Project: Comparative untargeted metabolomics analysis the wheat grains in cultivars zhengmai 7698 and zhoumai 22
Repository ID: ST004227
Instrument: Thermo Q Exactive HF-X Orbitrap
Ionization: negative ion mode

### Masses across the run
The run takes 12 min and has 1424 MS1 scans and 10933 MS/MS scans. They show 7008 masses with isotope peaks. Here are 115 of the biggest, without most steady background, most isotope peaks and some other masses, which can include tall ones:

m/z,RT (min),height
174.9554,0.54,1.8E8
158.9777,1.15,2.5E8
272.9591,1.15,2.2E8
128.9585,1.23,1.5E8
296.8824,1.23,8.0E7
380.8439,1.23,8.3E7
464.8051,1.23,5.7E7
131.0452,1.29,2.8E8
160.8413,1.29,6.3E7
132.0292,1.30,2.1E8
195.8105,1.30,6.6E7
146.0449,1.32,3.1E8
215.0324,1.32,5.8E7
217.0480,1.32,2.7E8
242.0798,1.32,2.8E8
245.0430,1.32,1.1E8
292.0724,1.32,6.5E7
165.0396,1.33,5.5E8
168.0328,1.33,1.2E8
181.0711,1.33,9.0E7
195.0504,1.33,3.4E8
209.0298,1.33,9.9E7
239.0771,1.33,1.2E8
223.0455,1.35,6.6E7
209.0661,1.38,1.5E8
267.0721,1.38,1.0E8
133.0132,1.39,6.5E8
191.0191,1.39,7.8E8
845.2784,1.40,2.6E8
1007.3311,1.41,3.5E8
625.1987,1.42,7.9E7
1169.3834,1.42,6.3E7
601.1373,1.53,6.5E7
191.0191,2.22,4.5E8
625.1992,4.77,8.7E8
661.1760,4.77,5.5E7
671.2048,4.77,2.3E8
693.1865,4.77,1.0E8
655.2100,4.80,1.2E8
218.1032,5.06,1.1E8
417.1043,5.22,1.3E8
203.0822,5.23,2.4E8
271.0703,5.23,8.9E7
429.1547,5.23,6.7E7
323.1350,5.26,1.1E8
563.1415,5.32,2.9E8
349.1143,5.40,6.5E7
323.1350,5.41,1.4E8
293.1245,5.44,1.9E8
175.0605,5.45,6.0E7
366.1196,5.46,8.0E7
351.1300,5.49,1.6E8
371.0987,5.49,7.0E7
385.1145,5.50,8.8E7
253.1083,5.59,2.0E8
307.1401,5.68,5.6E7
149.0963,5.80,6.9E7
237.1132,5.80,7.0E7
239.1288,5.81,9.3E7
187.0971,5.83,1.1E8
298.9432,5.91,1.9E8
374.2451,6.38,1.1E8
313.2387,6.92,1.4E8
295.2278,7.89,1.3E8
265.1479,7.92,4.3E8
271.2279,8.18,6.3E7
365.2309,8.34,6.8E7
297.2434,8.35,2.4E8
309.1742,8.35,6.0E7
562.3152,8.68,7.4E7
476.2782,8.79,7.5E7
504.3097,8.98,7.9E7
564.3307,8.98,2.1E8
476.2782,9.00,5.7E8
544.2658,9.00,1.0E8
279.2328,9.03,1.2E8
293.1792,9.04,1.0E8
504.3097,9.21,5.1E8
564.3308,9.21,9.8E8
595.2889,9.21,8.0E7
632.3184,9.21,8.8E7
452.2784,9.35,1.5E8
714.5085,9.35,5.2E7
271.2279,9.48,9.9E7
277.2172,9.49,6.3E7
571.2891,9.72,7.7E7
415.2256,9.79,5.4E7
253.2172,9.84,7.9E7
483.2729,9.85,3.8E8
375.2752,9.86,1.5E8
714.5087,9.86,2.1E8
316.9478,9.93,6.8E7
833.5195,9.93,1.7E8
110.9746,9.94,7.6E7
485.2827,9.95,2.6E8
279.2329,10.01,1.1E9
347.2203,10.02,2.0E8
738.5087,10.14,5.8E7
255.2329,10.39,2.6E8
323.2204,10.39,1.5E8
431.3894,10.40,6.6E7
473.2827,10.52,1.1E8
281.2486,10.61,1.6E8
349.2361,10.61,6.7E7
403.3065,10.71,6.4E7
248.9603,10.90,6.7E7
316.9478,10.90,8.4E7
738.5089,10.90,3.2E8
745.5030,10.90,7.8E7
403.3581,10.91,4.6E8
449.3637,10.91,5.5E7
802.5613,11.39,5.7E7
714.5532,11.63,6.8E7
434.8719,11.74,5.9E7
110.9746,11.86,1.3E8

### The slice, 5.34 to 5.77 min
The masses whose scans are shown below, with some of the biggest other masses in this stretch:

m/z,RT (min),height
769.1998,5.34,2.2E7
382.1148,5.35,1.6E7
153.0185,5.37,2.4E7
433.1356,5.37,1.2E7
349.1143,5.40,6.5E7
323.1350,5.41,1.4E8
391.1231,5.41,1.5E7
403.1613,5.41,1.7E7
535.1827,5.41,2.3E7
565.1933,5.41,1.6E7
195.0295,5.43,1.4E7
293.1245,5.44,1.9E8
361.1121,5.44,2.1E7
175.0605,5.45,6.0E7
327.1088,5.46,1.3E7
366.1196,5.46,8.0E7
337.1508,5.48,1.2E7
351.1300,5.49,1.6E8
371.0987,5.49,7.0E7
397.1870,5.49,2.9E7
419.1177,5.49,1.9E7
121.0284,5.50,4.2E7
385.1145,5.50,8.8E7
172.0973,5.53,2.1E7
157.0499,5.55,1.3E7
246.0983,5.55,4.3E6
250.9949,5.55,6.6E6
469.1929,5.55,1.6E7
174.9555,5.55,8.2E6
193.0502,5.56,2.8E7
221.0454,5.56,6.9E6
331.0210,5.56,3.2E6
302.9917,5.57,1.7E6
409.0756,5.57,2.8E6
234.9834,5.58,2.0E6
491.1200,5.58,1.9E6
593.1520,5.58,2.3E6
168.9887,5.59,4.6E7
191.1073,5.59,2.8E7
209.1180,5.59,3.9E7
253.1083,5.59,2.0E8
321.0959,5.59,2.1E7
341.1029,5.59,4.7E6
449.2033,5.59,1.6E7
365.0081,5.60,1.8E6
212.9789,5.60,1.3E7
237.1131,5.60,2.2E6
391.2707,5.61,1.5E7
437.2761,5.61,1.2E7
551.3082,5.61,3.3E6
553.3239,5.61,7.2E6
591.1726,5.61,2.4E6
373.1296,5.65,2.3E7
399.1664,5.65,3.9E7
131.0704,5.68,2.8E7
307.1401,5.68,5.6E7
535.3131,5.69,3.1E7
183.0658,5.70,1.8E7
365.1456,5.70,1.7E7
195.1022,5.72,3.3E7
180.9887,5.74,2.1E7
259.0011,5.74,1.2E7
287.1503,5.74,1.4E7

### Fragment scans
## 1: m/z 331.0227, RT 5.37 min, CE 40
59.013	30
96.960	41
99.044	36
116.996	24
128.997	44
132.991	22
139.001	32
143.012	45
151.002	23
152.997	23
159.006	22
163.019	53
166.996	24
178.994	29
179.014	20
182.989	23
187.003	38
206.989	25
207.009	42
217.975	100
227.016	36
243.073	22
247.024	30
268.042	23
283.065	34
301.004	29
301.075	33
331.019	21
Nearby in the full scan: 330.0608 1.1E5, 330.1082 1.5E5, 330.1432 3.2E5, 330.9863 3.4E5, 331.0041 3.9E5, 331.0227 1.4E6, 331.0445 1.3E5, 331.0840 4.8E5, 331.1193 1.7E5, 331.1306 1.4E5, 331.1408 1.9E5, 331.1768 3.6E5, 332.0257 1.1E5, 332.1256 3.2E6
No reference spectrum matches. No formula scored well. The spectrum may be mixed.

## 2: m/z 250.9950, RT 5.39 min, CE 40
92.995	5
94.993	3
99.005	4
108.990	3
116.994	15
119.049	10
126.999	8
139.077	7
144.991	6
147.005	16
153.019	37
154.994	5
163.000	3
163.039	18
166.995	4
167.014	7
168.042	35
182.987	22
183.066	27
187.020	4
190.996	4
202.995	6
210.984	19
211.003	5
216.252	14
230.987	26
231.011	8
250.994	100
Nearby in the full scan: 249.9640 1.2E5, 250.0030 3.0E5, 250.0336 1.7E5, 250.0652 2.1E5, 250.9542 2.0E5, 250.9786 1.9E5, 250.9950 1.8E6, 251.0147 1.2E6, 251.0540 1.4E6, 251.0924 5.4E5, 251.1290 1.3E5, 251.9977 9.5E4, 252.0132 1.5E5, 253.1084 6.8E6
Tentative composition C7H2F7O2-. This scan alone may not settle the call. The spectrum may be mixed.

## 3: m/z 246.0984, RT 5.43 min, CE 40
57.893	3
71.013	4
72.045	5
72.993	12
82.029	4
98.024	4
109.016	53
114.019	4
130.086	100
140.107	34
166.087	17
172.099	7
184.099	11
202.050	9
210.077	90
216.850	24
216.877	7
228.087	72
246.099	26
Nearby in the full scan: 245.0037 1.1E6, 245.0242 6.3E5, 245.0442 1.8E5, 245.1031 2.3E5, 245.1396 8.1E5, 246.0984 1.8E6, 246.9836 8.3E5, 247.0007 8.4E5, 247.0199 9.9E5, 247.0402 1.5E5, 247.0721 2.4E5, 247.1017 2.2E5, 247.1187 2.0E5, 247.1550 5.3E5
Composition C10H16NO6-; not identified further. Likely class: Carboxylic acids and derivatives.
Peak assignments: m/z 72.045 C3H6NO- | m/z 72.993 C2HO3- | m/z 82.029 C4H4NO- | m/z 98.024 C4H4NO2- | m/z 109.016 C5H3NO2-• | m/z 130.086 C6H12NO2- | m/z 140.107 C8H14NO- | m/z 166.087 C9H12NO2- | m/z 210.077 C10H12NO4- | m/z 246.099 C10H16NO6- precursor

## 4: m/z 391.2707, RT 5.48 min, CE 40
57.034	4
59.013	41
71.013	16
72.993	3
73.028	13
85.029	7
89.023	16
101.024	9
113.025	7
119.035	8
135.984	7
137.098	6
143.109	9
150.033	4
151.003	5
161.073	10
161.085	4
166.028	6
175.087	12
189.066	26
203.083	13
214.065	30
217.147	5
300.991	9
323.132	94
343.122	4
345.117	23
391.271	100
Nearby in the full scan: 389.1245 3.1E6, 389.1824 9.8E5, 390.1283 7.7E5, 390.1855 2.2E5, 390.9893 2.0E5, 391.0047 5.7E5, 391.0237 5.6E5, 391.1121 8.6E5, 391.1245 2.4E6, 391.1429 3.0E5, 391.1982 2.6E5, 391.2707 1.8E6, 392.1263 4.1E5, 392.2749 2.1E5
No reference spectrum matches. No formula scored well. The spectrum may be mixed.

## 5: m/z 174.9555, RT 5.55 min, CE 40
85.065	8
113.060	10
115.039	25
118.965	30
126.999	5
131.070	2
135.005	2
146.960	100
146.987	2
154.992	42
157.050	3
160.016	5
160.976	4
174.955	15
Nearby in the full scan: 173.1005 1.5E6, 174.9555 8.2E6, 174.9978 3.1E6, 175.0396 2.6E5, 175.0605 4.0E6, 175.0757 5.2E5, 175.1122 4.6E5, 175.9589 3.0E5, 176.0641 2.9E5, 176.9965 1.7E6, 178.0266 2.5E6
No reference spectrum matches. No formula scored well. Neutral losses: CO to 146.960. The spectrum may be mixed.

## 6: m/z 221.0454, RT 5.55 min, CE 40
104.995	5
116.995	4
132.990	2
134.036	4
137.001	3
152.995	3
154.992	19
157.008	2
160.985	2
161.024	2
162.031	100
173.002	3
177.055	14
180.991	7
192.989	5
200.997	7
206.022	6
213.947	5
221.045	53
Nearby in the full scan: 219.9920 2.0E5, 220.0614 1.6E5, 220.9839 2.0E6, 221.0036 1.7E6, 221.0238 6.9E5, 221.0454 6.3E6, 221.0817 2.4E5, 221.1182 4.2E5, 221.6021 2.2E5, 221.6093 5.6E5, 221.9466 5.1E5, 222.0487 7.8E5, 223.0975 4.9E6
C11H9O5-; most likely C11H10O5 as [M-H]-. No structure assigned.
Peak assignments: m/z 162.031 C9H6O3-• | m/z 177.055 C10H9O3- | m/z 221.045 C11H9O5- precursor

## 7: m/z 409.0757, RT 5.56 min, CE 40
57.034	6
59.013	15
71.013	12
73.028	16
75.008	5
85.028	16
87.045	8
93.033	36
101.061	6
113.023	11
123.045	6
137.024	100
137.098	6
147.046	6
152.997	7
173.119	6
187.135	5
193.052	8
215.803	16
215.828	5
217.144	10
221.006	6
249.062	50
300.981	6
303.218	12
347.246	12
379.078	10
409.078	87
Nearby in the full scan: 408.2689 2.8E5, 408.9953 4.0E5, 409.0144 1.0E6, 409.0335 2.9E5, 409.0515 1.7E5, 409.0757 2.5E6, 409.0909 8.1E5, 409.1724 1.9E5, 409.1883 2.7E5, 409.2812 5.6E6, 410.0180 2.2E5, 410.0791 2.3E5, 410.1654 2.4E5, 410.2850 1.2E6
C16H18NaO11-; most likely C16H20O11 as [M+Na-2H]-. No structure assigned. Another ion of the same compound would help confirm this.
Peak assignments: m/z 57.034 C3H5O- | m/z 59.013 C2H3O2- | m/z 71.013 C3H3O2- | m/z 73.028 C3H5O2- | m/z 75.008 C2H3O3- | m/z 85.028 C4H5O2- | m/z 87.045 C4H7O2- | m/z 93.033 C6H5O- | m/z 101.061 C5H9O2- | m/z 113.023 C5H5O3- | m/z 137.024 C7H5O3- | m/z 221.006 C8H6NaO6- | m/z 409.078 C16H18NaO11- precursor

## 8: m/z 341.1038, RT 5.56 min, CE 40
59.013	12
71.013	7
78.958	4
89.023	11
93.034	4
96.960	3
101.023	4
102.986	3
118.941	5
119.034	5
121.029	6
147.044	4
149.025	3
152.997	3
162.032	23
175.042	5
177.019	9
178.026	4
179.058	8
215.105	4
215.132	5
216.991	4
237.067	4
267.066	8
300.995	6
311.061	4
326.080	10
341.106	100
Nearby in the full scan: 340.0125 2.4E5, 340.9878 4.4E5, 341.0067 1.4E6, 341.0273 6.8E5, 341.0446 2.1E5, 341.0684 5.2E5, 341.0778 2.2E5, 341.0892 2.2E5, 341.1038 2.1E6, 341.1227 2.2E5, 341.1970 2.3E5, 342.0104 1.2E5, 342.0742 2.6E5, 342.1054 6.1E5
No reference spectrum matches. No formula scored well. The spectrum may be mixed.

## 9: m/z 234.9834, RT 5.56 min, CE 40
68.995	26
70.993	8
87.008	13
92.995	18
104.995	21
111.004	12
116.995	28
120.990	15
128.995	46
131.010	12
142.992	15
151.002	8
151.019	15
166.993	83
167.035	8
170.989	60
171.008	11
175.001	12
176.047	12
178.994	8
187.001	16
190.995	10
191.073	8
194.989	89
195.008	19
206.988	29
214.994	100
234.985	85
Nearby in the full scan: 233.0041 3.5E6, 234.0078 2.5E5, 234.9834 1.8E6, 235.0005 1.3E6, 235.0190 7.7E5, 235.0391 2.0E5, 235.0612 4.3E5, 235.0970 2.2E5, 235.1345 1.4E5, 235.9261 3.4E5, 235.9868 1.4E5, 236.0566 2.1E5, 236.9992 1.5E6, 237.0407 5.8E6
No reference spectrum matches. No formula scored well. The spectrum may be mixed.

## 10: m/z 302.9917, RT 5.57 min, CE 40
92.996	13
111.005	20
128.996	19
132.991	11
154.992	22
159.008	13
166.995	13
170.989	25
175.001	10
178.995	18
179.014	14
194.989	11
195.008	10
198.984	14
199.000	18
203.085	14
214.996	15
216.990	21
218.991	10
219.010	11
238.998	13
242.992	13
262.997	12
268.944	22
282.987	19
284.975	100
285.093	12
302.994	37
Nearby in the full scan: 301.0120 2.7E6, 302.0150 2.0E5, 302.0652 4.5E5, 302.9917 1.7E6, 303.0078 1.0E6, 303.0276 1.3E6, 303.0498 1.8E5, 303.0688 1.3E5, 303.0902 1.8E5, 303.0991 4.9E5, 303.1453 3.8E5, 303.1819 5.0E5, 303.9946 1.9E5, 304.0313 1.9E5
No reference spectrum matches. No formula scored well. The spectrum may be mixed.

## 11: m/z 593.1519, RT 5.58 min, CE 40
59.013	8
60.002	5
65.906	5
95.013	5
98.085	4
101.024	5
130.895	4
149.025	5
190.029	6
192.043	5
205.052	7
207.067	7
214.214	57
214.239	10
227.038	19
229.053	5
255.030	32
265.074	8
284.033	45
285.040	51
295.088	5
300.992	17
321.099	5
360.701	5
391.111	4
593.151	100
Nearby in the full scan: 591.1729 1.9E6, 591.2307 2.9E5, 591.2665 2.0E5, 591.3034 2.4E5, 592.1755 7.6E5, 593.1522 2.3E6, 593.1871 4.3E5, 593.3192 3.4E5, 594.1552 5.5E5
Composition C27H29O15-; not identified further.

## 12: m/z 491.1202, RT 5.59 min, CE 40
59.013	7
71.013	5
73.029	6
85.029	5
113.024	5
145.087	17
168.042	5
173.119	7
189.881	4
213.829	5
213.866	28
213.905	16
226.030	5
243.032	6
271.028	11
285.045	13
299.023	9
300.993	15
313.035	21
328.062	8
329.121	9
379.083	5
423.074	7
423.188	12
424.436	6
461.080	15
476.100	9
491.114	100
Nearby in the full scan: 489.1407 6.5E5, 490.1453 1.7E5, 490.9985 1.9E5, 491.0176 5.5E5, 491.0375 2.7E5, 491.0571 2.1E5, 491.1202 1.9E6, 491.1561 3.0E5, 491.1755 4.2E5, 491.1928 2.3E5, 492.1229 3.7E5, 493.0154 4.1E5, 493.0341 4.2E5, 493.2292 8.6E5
C23H23O12-; most likely C23H24O12 as [M-H]-. No structure assigned. The spectrum may be mixed.

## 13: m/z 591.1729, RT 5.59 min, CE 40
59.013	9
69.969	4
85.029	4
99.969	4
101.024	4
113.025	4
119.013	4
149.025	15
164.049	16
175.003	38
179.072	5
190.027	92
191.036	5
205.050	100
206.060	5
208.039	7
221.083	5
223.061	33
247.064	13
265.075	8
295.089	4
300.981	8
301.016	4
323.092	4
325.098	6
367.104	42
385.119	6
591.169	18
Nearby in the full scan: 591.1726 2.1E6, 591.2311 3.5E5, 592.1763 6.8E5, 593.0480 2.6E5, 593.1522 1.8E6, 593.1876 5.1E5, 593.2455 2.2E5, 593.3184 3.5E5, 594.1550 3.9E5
Composition C28H31O14-; not identified further.
Peak assignments: m/z 59.013 C2H3O2- | m/z 113.025 C5H5O3- | m/z 190.027 C10H6O4-• | m/z 205.050 C11H9O4- | m/z 591.169 C28H31O14- precursor

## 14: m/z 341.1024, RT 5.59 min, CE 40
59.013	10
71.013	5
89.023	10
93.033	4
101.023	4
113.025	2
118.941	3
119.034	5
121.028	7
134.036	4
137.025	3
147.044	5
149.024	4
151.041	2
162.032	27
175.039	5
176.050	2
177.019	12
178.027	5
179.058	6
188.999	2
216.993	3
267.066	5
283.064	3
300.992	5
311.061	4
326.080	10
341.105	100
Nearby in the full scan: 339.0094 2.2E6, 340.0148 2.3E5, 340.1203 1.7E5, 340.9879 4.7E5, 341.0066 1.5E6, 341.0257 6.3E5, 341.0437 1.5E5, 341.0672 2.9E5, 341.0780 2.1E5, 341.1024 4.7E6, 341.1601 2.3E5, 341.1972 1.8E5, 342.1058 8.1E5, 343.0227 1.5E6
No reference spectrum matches. No formula scored well.

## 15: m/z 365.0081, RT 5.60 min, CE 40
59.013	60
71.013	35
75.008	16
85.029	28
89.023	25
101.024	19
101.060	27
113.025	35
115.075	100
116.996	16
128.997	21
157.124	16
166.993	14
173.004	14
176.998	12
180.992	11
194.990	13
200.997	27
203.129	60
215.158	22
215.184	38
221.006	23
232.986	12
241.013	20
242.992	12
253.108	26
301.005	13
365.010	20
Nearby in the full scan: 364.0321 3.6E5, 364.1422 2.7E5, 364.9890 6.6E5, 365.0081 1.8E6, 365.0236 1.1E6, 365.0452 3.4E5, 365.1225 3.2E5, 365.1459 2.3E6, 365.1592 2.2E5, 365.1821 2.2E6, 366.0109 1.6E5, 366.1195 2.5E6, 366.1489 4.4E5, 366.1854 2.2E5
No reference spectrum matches. No formula scored well. The spectrum may be mixed.

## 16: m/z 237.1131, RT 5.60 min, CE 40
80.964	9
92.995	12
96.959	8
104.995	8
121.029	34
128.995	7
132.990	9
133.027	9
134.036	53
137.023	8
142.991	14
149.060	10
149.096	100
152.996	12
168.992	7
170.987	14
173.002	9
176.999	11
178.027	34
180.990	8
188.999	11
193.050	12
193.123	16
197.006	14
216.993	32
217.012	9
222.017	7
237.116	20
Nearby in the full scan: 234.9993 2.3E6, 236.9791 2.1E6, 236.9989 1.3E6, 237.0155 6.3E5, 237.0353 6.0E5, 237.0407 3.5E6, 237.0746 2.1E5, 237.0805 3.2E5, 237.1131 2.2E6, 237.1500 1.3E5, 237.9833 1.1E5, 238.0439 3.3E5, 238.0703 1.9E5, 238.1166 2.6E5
Tentative composition C13H17O4-. The spectrum may be mixed.
Peak assignments: m/z 121.029 C7H5O2- | m/z 134.036 C8H6O2-• | m/z 137.023 C7H5O3- | m/z 149.060 C9H9O2- | m/z 149.096 C10H13O- | m/z 193.123 C12H17O2-

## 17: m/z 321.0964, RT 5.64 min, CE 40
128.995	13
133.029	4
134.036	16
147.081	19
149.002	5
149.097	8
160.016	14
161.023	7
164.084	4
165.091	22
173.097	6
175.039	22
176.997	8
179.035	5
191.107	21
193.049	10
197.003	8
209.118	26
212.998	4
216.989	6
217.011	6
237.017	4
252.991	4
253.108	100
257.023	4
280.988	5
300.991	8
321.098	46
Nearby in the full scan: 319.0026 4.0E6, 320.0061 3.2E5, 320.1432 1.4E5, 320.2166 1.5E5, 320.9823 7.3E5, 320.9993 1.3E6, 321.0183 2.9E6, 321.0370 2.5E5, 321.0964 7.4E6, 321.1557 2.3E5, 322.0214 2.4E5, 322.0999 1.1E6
C14H18NaO7-; most likely C13H18O5 as [M-H+HCOONa]-. No structure assigned. Another ion of the same compound would help confirm this.
Peak assignments: m/z 133.029 C8H5O2- | m/z 134.036 C8H6O2-• | m/z 147.081 C10H11O- | m/z 149.097 C10H13O- | m/z 161.023 C9H5O3- | m/z 165.091 C10H13O2- | m/z 173.097 C12H13O- | m/z 175.039 C10H7O3- | m/z 179.035 C9H7O4- | m/z 191.107 C12H15O2- | m/z 193.049 C10H9O4- | m/z 209.118 C12H17O3- | m/z 217.011 C9H6NaO5-

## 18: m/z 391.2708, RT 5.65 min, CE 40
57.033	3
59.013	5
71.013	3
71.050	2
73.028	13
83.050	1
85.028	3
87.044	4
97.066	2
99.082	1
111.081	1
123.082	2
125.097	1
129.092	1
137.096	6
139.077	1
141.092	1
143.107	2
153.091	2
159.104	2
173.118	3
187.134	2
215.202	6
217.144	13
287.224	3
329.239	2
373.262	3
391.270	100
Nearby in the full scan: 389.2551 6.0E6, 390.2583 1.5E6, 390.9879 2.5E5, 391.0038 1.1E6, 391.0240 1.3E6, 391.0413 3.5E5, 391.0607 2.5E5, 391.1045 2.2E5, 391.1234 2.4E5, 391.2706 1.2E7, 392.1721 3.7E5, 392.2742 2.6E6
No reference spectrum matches. No formula scored well.

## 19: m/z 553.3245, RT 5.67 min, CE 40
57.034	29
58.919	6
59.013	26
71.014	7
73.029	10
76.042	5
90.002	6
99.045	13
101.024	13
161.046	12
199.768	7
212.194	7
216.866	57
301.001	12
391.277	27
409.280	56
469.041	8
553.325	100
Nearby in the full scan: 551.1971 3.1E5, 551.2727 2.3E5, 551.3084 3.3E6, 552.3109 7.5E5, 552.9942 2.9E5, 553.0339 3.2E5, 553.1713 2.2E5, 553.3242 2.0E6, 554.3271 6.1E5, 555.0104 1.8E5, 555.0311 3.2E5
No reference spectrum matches. No formula scored well.

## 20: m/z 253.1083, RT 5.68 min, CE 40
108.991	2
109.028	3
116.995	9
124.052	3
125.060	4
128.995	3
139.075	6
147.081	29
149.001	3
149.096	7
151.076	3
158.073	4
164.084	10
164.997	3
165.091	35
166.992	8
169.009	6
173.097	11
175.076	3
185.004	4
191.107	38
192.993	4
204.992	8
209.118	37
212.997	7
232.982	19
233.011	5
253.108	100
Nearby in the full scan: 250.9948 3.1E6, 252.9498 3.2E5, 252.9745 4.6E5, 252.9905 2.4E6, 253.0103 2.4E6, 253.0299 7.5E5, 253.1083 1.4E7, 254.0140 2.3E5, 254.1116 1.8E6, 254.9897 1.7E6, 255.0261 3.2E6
Elutes with scan 17, and the two masses fit one molecule, C13H18O5, as [M-H+HCOONa]- there and [M-H]- here. Going by this scan only: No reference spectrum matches. No formula scored well. Neutral losses: CO2 to 209.118.

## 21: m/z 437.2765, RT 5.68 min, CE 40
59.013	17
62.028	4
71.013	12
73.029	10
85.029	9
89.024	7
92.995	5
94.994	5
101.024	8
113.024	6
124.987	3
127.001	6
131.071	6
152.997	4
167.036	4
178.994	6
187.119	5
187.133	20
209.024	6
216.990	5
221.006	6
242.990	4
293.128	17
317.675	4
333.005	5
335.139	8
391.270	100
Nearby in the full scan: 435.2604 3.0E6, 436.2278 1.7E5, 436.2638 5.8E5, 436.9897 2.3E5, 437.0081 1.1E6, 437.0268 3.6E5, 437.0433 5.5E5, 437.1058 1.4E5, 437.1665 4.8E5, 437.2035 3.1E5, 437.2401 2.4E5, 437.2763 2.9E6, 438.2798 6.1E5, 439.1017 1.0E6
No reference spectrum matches. Tentative formulas, best first: C22H37N4O5- 0.63. Assuming C22H37N4O5-: assigned product ions: 391.270 C21H35N4O3-, 187.133 C10H19O3-, 187.119 C7H15N4O2-, 131.071 C6H11O3-, 113.024 C5H5O3-, 101.024 C4H5O3-, 89.024 C3H5O3-, 85.029 C4H5O2-, 73.029 C3H5O2-, 71.013 C3H3O2-, 59.013 C2H3O2-. The spectrum may be mixed.

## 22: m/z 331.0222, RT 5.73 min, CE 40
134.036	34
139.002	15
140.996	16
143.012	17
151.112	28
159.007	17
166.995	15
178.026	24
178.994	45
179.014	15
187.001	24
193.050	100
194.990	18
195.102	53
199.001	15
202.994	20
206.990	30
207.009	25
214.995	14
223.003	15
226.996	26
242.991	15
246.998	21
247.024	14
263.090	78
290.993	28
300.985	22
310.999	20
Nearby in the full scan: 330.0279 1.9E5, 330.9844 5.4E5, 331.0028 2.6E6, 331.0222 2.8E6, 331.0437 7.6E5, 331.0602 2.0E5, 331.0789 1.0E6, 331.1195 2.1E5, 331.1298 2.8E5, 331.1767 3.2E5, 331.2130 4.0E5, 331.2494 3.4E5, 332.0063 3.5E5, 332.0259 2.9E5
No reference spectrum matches. No formula scored well. The spectrum may be mixed.

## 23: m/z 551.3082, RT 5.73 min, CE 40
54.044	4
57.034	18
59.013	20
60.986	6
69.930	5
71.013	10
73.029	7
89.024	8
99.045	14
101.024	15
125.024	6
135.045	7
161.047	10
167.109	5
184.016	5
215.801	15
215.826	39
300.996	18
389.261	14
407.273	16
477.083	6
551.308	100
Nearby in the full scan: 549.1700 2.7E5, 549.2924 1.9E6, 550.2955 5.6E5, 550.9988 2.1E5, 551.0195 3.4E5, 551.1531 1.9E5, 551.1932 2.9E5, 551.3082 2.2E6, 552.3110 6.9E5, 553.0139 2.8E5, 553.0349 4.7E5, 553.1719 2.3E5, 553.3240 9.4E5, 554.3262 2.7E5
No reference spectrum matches. No formula scored well.

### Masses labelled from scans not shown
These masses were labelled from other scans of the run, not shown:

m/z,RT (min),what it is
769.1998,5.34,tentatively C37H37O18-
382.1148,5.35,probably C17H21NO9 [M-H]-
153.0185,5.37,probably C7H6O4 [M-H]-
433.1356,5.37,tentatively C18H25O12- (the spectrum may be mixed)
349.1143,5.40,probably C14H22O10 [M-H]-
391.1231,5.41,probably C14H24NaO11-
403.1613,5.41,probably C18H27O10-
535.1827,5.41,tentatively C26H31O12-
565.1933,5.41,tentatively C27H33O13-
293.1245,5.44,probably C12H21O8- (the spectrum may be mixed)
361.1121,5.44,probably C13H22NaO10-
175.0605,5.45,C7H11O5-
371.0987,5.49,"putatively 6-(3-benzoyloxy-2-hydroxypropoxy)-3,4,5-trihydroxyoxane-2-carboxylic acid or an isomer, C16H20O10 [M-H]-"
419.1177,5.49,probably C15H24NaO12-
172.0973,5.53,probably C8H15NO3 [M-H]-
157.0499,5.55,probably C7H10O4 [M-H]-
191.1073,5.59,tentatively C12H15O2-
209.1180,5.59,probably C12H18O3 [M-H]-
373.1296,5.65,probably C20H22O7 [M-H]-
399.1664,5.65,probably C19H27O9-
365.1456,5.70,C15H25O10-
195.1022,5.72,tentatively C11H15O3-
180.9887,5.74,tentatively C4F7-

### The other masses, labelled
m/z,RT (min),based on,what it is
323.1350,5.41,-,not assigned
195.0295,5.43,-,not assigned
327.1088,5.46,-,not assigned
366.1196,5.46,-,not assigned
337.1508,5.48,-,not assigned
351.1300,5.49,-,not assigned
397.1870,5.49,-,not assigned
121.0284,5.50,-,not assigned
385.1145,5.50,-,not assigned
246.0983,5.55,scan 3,C10H16NO6-
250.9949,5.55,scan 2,tentatively C7H2F7O2- (the spectrum may be mixed)
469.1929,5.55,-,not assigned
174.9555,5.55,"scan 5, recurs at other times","not assigned (perhaps background, or a peak's tail)"
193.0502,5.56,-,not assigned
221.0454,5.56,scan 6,probably C11H10O5 [M-H]-
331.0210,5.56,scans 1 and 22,not assigned
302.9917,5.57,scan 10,not assigned
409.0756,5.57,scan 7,probably C16H20O11 [M+Na-2H]-
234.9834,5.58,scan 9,not assigned
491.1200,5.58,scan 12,probably C23H24O12 [M-H]- (the spectrum may be mixed)
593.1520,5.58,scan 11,probably C27H29O15-
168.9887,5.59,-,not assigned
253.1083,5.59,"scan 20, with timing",probably [M-H]- of the molecule that gives 321.0959 (C13H18O5)
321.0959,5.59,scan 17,probably C13H18O5 [M-H+HCOONa]-
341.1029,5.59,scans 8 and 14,not assigned
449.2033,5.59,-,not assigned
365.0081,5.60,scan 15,not assigned
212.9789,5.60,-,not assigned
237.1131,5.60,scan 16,tentatively C13H17O4- (the spectrum may be mixed)
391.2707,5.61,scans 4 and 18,not assigned
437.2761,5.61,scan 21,not assigned
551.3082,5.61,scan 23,not assigned
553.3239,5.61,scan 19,not assigned
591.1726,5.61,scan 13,C28H31O14-
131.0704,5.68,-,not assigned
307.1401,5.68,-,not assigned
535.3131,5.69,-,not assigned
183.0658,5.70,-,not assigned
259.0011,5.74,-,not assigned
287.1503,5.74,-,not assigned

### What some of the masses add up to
- At 5.59 min, 2 masses probably come from one molecule, C13H18O5: 321.0959 [M-H+HCOONa]- and 253.1083 [M-H]-.